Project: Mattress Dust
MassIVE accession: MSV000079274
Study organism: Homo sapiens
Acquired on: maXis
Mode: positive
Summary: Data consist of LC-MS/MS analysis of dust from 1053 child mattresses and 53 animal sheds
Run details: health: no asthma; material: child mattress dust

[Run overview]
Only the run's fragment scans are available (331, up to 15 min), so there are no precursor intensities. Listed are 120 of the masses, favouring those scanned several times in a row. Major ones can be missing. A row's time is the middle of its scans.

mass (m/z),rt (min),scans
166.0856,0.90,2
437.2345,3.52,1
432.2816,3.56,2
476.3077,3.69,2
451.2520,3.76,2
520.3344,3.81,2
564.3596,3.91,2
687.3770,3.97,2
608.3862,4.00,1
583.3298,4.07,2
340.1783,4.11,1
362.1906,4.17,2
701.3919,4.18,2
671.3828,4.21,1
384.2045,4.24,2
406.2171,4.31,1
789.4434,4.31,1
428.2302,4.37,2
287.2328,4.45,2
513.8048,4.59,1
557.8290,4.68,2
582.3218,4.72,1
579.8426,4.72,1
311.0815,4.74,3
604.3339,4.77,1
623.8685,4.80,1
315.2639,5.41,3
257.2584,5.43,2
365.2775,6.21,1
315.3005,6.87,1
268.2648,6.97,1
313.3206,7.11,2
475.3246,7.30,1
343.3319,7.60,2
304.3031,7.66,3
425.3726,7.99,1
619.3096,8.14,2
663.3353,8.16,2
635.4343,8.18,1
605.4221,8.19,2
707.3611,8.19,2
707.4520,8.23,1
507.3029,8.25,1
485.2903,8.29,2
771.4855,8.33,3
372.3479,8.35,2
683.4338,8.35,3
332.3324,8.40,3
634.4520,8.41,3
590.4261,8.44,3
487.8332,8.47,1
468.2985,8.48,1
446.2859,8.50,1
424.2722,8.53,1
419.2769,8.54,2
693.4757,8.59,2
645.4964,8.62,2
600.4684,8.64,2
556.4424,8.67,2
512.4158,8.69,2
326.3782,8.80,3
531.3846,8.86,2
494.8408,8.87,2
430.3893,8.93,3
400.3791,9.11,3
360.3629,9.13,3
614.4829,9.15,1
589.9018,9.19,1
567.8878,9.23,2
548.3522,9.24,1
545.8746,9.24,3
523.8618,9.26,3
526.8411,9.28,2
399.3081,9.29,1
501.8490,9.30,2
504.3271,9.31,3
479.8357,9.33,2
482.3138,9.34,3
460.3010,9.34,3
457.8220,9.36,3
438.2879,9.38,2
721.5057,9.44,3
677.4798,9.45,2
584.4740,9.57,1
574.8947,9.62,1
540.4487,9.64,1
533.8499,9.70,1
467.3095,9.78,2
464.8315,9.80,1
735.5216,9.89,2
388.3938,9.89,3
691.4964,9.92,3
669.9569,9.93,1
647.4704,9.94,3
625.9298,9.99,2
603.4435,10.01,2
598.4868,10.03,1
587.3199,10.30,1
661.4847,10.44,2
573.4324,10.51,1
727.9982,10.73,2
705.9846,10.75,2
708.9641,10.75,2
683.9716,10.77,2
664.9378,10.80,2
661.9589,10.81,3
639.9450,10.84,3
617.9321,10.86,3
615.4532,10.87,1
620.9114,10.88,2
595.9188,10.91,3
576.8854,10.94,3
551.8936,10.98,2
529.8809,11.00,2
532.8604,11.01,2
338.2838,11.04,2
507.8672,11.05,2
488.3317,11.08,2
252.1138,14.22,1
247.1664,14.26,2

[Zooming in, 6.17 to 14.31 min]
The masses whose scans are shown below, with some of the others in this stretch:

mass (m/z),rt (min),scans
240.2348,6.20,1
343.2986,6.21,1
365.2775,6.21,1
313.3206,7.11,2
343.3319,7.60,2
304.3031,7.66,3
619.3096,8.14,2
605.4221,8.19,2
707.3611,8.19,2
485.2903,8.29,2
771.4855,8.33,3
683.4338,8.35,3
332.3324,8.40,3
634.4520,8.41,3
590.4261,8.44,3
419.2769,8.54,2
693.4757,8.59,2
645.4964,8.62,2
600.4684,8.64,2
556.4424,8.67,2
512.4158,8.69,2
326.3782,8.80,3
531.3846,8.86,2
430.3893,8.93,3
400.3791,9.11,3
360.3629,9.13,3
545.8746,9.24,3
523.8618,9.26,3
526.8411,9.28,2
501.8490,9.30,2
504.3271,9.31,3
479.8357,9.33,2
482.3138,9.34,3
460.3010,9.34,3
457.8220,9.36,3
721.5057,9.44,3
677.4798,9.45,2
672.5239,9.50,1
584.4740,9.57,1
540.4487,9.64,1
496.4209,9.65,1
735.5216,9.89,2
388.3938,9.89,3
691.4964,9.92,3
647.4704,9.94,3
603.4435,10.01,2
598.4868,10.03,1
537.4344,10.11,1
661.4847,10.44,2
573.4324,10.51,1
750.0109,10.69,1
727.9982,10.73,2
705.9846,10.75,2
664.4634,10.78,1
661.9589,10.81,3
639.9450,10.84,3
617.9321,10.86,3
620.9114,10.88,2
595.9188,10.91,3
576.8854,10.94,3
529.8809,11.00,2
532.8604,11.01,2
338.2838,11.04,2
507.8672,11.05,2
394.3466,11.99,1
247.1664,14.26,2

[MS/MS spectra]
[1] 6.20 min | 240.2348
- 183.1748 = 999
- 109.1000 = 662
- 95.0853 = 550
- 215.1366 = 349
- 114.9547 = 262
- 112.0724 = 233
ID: Ion formula C15H30NO+; adduct and structure open. Estimated probability 0.91.
Annotated peaks: m/z 95.0853 C7H11+ (loss of C8H19NO) | m/z 109.1000 C8H13+ (loss of C7H17NO) | m/z 183.1748 C12H23O+ (loss of C3H7N)

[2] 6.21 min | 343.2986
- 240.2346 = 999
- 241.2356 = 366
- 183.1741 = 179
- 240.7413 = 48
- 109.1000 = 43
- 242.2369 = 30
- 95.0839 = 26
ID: Ion formula C19H39N2O3+; adduct and structure open. Estimated probability 1.00. Likely class: Carboxylic acids and derivatives.
Annotated peaks: m/z 109.1000 C8H13+ | m/z 183.1741 C12H23O+ (loss of C7H16N2O2) | m/z 240.2346 C15H30NO+ (loss of C4H9NO2)

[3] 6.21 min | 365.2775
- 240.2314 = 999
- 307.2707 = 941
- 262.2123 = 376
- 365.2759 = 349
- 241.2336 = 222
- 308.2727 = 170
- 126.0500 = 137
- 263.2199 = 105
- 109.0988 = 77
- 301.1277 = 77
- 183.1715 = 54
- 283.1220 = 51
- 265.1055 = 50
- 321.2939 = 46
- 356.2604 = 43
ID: Lauramidopropyl betaine, CCCCCCCCCCCC(=O)NCCC[N+](C)(C)CC(=O)[O-] or a close isomer (C19H38N2O3, [M+Na]+). Estimated probability 0.97. Likely class: Carboxylic acids and derivatives.
Annotated peaks: m/z 240.2314 C15H30NO+ (loss of C4H8NNaO2) | m/z 262.2123 C15H29NNaO+ (loss of C4H9NO2) | m/z 365.2759 precursor

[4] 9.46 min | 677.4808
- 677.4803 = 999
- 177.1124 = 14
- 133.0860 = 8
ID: Tentatively CCCCCCCCCCCCCCOCCOCCOCCOCCOCCOCCOCCOCCOCCOCCO or a related isomer (C34H70O11, [M+Na]+). Estimated probability 0.51. Likely class: Organooxygen compounds. Another ion of the same compound would help confirm this.

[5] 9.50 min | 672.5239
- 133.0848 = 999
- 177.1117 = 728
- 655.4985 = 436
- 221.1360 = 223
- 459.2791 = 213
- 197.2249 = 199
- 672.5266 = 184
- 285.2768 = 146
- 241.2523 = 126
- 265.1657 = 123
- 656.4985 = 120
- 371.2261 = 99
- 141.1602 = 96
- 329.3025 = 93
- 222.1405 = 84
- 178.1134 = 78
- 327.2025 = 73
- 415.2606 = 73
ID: Comes out with scan 4, and together they fit one molecule, C34H70O11, as [M+Na]+ there and [M+NH4]+ here. Tentatively CCCCCCCCCCCCCCOCCOCCOCCOCCOCCOCCOCCOCCOCCOCCO or a related isomer (C34H70O11, [M+NH4]+). Estimated probability 0.51. Likely class: Organooxygen compounds.
Annotated peaks: m/z 197.2249 C14H29+ | m/z 221.1360 C10H21O5+ | m/z 241.2523 C16H33O+ | m/z 265.1657 C12H25O6+ | m/z 285.2768 C18H37O2+ | m/z 327.2025 C14H31O8+ | m/z 329.3025 C20H41O3+ | m/z 371.2261 C16H35O9+ | m/z 459.2791 C20H43O11+ | m/z 655.4985 C34H71O11+ (loss of NH3) | m/z 656.4985 C33H70NO11+ (loss of CH4) | m/z 672.5266 precursor

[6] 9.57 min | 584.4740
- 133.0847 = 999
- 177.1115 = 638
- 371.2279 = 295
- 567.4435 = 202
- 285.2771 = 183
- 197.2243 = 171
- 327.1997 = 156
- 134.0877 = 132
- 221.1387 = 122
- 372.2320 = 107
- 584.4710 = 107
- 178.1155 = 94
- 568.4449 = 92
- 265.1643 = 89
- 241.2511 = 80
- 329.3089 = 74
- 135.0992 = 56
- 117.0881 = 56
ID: Tentatively CCCCCCCCCCCCCCOCCOCCOCCOCCOCCOCCOCCOCCO or a related isomer (C30H62O9, [M+NH4]+). Estimated probability 0.52. Likely class: Organooxygen compounds.
Annotated peaks: m/z 197.2243 C14H29+ | m/z 221.1387 C10H21O5+ | m/z 241.2511 C16H33O+ | m/z 265.1643 C12H25O6+ | m/z 285.2771 C18H37O2+ | m/z 327.1997 C14H31O8+ | m/z 371.2279 C16H35O9+ | m/z 567.4435 C30H63O9+ (loss of NH3) | m/z 584.4710 precursor

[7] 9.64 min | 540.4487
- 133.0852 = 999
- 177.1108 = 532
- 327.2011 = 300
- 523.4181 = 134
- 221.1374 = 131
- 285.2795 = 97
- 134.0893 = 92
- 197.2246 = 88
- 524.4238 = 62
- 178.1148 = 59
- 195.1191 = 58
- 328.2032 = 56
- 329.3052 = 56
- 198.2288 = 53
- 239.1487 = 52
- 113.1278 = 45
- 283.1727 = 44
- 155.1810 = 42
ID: Likely formula C28H58O8 ([M+NH4]+, ion C28H62NO8+). Estimated probability 0.80. Likely class: Organooxygen compounds.
Annotated peaks: m/z 155.1810 C11H23+ | m/z 197.2246 C14H29+ | m/z 239.1487 C10H23O6+ | m/z 283.1727 C12H27O7+ | m/z 285.2795 C18H37O2+ | m/z 327.2011 C14H31O8+ | m/z 523.4181 C28H59O8+ (loss of NH3)
Candidates for C28H58O8 [M+NH4]+, with the chance of each: CCCCCCCCCCCCCCOCCOCCOCCOCCOCCOCCOCCO: 0.51 | CCCCCCCCCCCCC(C)OCCOCCOCCOCCOCCOCCOCCO (in silico): 0.03 | something else: 0.46

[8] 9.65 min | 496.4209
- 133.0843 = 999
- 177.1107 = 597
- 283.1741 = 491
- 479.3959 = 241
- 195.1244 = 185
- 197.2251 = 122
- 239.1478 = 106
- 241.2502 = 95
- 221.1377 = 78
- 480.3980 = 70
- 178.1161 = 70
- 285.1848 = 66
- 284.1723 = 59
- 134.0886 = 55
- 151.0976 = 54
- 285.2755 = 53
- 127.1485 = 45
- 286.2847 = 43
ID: Likely formula C26H54O7 ([M+NH4]+, ion C26H58NO7+). Estimated probability 0.90. Likely class: Organooxygen compounds. A better scan would help confirm this.
Annotated peaks: m/z 127.1485 C9H19+ | m/z 151.0976 C6H15O4+ | m/z 195.1244 C8H19O5+ | m/z 197.2251 C14H29+ | m/z 239.1478 C10H23O6+ | m/z 241.2502 C16H33O+ | m/z 283.1741 C12H27O7+ | m/z 284.1723 C11H26NO7+ | m/z 479.3959 C26H55O7+ (loss of NH3)
Candidates for C26H54O7 [M+NH4]+, with the chance of each: 3,6,9,12,15,18-Hexaoxadotriacontan-1-ol, CCCCCCCCCCCCCCOCCOCCOCCOCCOCCOCCO: 0.42 | something else: 0.58

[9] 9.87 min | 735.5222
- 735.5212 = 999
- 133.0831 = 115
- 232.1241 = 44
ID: Ion formula C37H76NaO12+; adduct and structure open. Another ion of the same compound would help confirm this.

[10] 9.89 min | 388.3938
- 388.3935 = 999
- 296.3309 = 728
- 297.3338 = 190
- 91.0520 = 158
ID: N-Benzyldimethylstearyl ammonium, CCCCCCCCCCCCCCCCCC[N+](C)(C)Cc1ccccc1 or a close isomer (C27H50N, [M]+). Estimated probability 0.90. Likely class: Benzene and substituted derivatives. A better scan would help confirm this.
Annotated peaks: m/z 296.3309 C20H42N+ (loss of C7H8) | m/z 388.3935 precursor

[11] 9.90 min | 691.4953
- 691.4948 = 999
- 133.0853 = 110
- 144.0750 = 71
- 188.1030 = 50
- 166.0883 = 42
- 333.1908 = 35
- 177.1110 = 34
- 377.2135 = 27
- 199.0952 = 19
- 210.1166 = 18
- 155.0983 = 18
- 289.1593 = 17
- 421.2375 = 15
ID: Likely formula C35H72O11 ([M+Na]+, ion C35H72NaO11+). Estimated probability 0.79.
Annotated peaks: m/z 421.2375 C18H38NaO9+ | m/z 691.4948 precursor
Candidates for C35H72O11 [M+Na]+, with the chance of each: CCCCCCCCCCCCCCCOCCOCCOCCOCCOCCOCCOCCOCCOCCOCCO: 0.45 | CCCCCCCCCCCCCOCCOCCOCCOCCOCCOCCOCCOCCOCCOCCOCC: 0.09 | CCCCCCCCCCCCOCC(C)OCC(C)OCC(C)OCCOCCOCCOCCOCCOCCOCCO: 0.05 | something else: 0.41

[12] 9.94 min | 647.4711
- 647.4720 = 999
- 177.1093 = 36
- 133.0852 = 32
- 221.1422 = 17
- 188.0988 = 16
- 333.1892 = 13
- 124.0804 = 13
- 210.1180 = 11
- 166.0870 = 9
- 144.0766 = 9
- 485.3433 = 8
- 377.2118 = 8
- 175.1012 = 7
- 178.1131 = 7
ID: Best ion formula, uncertain: C33H68NaO10+. A better scan would help confirm this.

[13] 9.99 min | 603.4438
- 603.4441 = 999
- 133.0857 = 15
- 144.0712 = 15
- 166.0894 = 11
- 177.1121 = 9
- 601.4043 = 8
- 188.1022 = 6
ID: Best ion formula, uncertain: C31H64NaO9+. A better scan would help confirm this.

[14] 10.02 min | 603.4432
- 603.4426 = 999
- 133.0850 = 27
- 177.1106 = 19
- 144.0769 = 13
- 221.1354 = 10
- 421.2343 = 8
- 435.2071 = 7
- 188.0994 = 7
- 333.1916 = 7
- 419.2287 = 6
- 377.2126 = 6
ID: Likely formula C31H64O9 ([M+Na]+, ion C31H64NaO9+). A better scan would help confirm this. Estimated probability 0.76.
Annotated peaks: m/z 333.1916 C14H30NaO7+ | m/z 377.2126 C16H34NaO8+ | m/z 419.2287 C18H36NaO9+ (loss of C13H28) | m/z 603.4426 precursor
Candidates for C31H64O9 [M+Na]+, with the chance of each: CCCCCCCCCCCCCOCCOCCOCCOCCOCCOCCOCCOCCOCC: 0.12 | CCCCCCCCCCCCCCCOCCOCCOCCOCCOCCOCCOCCOCCO: 0.04 | CCCCCCCCCCCCOCC(C)OCC(C)OCC(C)OCCOCCOCCOCCOCCO: 0.03 | something else: 0.81

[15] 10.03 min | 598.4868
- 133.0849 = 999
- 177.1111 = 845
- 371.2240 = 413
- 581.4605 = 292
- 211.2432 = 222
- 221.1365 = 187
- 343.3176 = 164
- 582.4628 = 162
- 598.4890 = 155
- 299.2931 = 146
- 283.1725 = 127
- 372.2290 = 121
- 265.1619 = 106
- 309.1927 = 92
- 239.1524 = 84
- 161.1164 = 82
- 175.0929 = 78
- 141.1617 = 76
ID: Appears at about the same time as scan 14, and together they fit one molecule, C31H64O9, as [M+Na]+ there and [M+NH4]+ here. Tentatively CCCCCCCCCCCCCCCOCCOCCOCCOCCOCCOCCOCCOCCO or a related isomer (C31H64O9, [M+NH4]+). Estimated probability 0.51. Likely class: Organooxygen compounds.
Annotated peaks: m/z 161.1164 C8H17O3+ | m/z 211.2432 C15H31+ | m/z 265.1619 C12H25O6+ | m/z 283.1725 C12H27O7+ | m/z 299.2931 C19H39O2+ | m/z 309.1927 C14H29O7+ | m/z 371.2240 C16H35O9+ | m/z 581.4605 C31H65O9+ (loss of NH3) | m/z 582.4628 C30H64NO9+ (loss of CH4) | m/z 598.4890 precursor
Candidates for C31H64O9 [M+NH4]+, with the chance of each: CCCCCCCCCCCCCCCOCCOCCOCCOCCOCCOCCOCCOCCO: 0.41 | something else: 0.59

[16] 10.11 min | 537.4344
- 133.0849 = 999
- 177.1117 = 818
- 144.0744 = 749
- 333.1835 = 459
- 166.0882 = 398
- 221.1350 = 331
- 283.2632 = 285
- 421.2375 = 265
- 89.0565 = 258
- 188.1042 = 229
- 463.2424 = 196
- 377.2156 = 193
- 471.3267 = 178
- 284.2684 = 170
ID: Likely formula C29H60O8 ([M+H]+, ion C29H61O8+). Some main peaks are unassigned, so the spectrum may be mixed.

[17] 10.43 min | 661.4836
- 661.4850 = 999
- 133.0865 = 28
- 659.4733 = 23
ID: Tentatively CCCCCCCCCCCCCCCCOCCOCCOCCOCCOCCOCCOCCOCCOCCO or a related isomer (C34H70O10, [M+Na]+). Estimated probability 0.51. Likely class: Organooxygen compounds. Another ion of the same compound would help confirm this.

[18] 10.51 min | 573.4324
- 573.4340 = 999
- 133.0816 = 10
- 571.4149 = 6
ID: Best ion formula, uncertain: C30H62NaO8+. A better scan would help confirm this.

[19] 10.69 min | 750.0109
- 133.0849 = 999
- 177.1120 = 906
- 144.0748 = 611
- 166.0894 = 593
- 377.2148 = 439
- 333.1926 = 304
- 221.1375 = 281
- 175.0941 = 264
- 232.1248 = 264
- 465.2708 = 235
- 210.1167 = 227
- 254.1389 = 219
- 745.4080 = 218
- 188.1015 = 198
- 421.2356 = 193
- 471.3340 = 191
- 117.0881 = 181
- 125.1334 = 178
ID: By mass alone: 144.0748 C5H10N3O2+, 125.1334 C9H17+. No confident formula. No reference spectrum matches.

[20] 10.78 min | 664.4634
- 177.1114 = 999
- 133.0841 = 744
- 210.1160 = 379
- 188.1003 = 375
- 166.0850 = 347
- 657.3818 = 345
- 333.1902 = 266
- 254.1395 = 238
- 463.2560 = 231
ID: Best ion formula, uncertain: C34H66NO11+. Estimated probability 0.55.
Annotated peaks: m/z 254.1395 C13H20NO4+ | m/z 333.1902 C16H29O7+ | m/z 463.2560 C22H39O10+

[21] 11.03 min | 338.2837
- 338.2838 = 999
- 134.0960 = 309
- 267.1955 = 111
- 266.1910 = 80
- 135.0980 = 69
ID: Likely CC(C)(C)CC(C)(C)c1ccc(Nc2ccc(C(C)(C)C)cc2)cc1 (C24H35N, [M+H]+). Estimated probability 0.75. Likely class: Benzene and substituted derivatives.
Annotated peaks: m/z 134.0960 C9H12N+ | m/z 266.1910 C19H24N+ from *C(C)(C)c1ccc(Nc2ccc(C(C)(C)C)cc2)cc1 | m/z 338.2838 precursor
Candidates for C24H35N [M+H]+, with the chance of each: CC(C)(C)CC(C)(C)c1ccc(Nc2ccc(C(C)(C)C)cc2)cc1: 0.75 | something else: 0.25

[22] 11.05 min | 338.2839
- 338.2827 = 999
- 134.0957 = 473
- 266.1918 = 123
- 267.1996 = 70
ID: Likely CC(C)(C)CC(C)(C)c1ccc(Nc2ccc(C(C)(C)C)cc2)cc1 (C24H35N, [M+H]+). Estimated probability 0.74. Likely class: Benzene and substituted derivatives.
Annotated peaks: m/z 134.0957 C9H12N+ | m/z 266.1918 C19H24N+ from *C(C)(C)c1ccc(Nc2ccc(C(C)(C)C)cc2)cc1 | m/z 338.2827 precursor
Candidates for C24H35N [M+H]+, with the chance of each: CC(C)(C)CC(C)(C)c1ccc(Nc2ccc(C(C)(C)C)cc2)cc1: 0.74 | something else: 0.26

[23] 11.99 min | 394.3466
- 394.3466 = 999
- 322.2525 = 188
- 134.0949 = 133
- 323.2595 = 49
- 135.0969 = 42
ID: [M+H]+ of C28H43N; best candidate, uncertain: DODPA, CC(C)(C)CC(C)(C)c1ccc(Nc2ccc(C(C)(C)CC(C)(C)C)cc2)cc1. Estimated probability 0.70. Likely class: Benzene and substituted derivatives.
Annotated peaks: m/z 134.0949 C9H12N+ | m/z 322.2525 C23H32N+ (loss of C5H12) | m/z 394.3466 precursor
Candidates for C28H43N [M+H]+, with the chance of each: DODPA, CC(C)(C)CC(C)(C)c1ccc(Nc2ccc(C(C)(C)CC(C)(C)C)cc2)cc1: 0.70 | CCCCCC(C)(C)c1ccc(Nc2ccc(C(C)(C)CCCCC)cc2)cc1: 0.12 | CCC(C)(C)C(C)(C)c1ccc(Nc2ccc(C(C)(C)C(C)(C)CC)cc2)cc1: 0.04 | something else: 0.14

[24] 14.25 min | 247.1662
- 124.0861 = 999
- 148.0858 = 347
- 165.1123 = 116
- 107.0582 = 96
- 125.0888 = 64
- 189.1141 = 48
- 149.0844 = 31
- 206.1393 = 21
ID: Best ion formula, uncertain: C12H19N6+. Estimated probability 0.74.
Annotated peaks: m/z 124.0861 C6H10N3+ (loss of C6H9N3) | m/z 148.0858 C8H10N3+ (loss of C4H9N3) | m/z 165.1123 C8H13N4+ (loss of C4H6N2) | m/z 189.1141 C10H13N4+ (loss of C2H6N2)

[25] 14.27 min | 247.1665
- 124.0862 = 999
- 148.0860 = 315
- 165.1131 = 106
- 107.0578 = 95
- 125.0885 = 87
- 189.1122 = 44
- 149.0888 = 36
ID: Best ion formula, uncertain: C12H19N6+. Estimated probability 0.74.
Annotated peaks: m/z 124.0862 C6H10N3+ (loss of C6H9N3) | m/z 148.0860 C8H10N3+ (loss of C4H9N3) | m/z 165.1131 C8H13N4+ (loss of C4H6N2) | m/z 189.1122 C10H13N4+ (loss of C2H6N2)

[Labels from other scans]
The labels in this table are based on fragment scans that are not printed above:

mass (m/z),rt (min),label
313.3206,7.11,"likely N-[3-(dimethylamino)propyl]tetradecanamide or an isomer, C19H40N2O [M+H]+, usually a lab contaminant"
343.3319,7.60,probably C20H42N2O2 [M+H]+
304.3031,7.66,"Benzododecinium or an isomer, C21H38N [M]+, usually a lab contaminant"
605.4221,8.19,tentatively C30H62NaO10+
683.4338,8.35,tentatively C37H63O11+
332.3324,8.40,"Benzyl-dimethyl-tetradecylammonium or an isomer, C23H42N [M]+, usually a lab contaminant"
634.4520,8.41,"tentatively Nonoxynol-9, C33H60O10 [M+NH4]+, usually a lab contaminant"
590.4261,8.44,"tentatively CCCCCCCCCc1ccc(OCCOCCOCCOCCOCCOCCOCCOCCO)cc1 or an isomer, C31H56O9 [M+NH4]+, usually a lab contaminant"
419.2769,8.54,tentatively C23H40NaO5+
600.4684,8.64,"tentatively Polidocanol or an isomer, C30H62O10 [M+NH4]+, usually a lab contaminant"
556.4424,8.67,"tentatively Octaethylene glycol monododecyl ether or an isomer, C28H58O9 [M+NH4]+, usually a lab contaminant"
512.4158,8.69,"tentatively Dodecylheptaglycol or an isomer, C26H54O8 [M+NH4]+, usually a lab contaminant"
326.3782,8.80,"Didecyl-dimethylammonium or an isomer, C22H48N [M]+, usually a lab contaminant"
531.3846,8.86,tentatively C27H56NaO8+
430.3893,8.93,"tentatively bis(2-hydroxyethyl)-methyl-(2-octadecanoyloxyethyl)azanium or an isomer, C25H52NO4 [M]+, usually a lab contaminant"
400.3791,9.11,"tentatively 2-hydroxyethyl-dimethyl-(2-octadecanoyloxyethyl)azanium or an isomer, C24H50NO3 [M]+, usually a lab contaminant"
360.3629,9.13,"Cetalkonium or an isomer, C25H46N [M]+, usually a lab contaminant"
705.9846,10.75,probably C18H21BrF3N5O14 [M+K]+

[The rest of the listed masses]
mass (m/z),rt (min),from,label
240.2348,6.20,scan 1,C15H30NO+
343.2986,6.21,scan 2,C19H39N2O3+
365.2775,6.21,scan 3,"Lauramidopropyl betaine or an isomer, C19H38N2O3 [M+Na]+, usually a lab contaminant"
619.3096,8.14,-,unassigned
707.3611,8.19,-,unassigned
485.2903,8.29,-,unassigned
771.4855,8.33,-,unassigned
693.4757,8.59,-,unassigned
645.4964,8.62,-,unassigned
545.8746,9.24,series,"probably an ethoxylated polymer, one of a series with steps of C2H4O"
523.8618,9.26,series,"probably an ethoxylated polymer, one of a series with steps of C2H4O"
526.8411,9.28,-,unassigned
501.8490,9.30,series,"probably an ethoxylated polymer, one of a series with steps of C2H4O"
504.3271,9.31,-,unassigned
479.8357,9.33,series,"probably an ethoxylated polymer, one of a series with steps of C2H4O"
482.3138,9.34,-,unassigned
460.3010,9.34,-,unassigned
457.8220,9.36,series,"probably an ethoxylated polymer, one of a series with steps of C2H4O"
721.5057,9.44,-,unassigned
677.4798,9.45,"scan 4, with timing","probably [M+Na]+ of the molecule that gives 672.5239 (C34H70O11), usually a lab contaminant"
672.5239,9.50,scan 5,"tentatively CCCCCCCCCCCCCCOCCOCCOCCOCCOCCOCCOCCOCCOCCOCCO or an isomer, C34H70O11 [M+NH4]+, usually a lab contaminant"
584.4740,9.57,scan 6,"tentatively CCCCCCCCCCCCCCOCCOCCOCCOCCOCCOCCOCCOCCO or an isomer, C30H62O9 [M+NH4]+, usually a lab contaminant"
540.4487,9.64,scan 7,"probably C28H58O8 [M+NH4]+, in a PEG-type series, so probably a contaminant"
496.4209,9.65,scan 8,"probably C26H54O7 [M+NH4]+, in a PEG-type series, so probably a contaminant"
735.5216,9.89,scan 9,probably C37H76NaO12+
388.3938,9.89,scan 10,"likely N-Benzyldimethylstearyl ammonium or an isomer, C27H50N [M]+, usually a lab contaminant"
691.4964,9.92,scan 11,probably C35H72O11 [M+Na]+
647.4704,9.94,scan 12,tentatively C33H68NaO10+
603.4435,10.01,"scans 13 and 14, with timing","probably [M+Na]+ of the molecule that gives 598.4868 (tentatively CCCCCCCCCCCCCCCOCCOCCOCCOCCOCCOCCOCCOCCO or an isomer), usually a lab contaminant"
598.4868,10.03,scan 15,"tentatively CCCCCCCCCCCCCCCOCCOCCOCCOCCOCCOCCOCCOCCO or an isomer, C31H64O9 [M+NH4]+, usually a lab contaminant"
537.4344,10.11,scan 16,probably C29H60O8 [M+H]+ (the spectrum may be mixed)
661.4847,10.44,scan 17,"tentatively CCCCCCCCCCCCCCCCOCCOCCOCCOCCOCCOCCOCCOCCOCCO or an isomer, C34H70O10 [M+Na]+, usually a lab contaminant"
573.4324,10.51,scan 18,tentatively C30H62NaO8+
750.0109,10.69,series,"probably an ethoxylated polymer, one of a series with steps of C2H4O"
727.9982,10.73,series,"probably an ethoxylated polymer, one of a series with steps of C2H4O"
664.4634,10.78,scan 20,tentatively C34H66NO11+
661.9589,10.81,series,"probably an ethoxylated polymer, one of a series with steps of C2H4O"
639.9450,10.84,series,"probably an ethoxylated polymer, one of a series with steps of C2H4O"
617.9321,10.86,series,"probably an ethoxylated polymer, one of a series with steps of C2H4O"
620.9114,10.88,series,"probably an ethoxylated polymer, one of a series with steps of C2H4O"
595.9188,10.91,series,"probably an ethoxylated polymer, one of a series with steps of C2H4O"
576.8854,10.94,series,"probably an ethoxylated polymer, one of a series with steps of C2H4O"
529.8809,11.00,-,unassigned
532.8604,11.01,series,"probably an ethoxylated polymer, one of a series with steps of C2H4O"
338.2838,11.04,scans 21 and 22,"likely CC(C)(C)CC(C)(C)c1ccc(Nc2ccc(C(C)(C)C)cc2)cc1, C24H35N [M+H]+, usually a lab contaminant"
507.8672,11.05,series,"probably an ethoxylated polymer, one of a series with steps of C2H4O"
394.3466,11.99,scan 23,"tentatively DODPA, C28H43N [M+H]+, usually a lab contaminant"
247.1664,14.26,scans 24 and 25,tentatively C12H19N6+

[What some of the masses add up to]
- At 9.50 min, 2 masses probably come from one molecule, tentatively CCCCCCCCCCCCCCOCCOCCOCCOCCOCCOCCOCCOCCOCCOCCO or an isomer (C34H70O11), usually a lab contaminant: 672.5239 [M+NH4]+ and 677.4798 [M+Na]+.
- At 10.03 min, 2 masses probably come from one molecule, tentatively CCCCCCCCCCCCCCCOCCOCCOCCOCCOCCOCCOCCOCCO or an isomer (C31H64O9), usually a lab contaminant: 598.4868 [M+NH4]+ and 603.4435 [M+Na]+.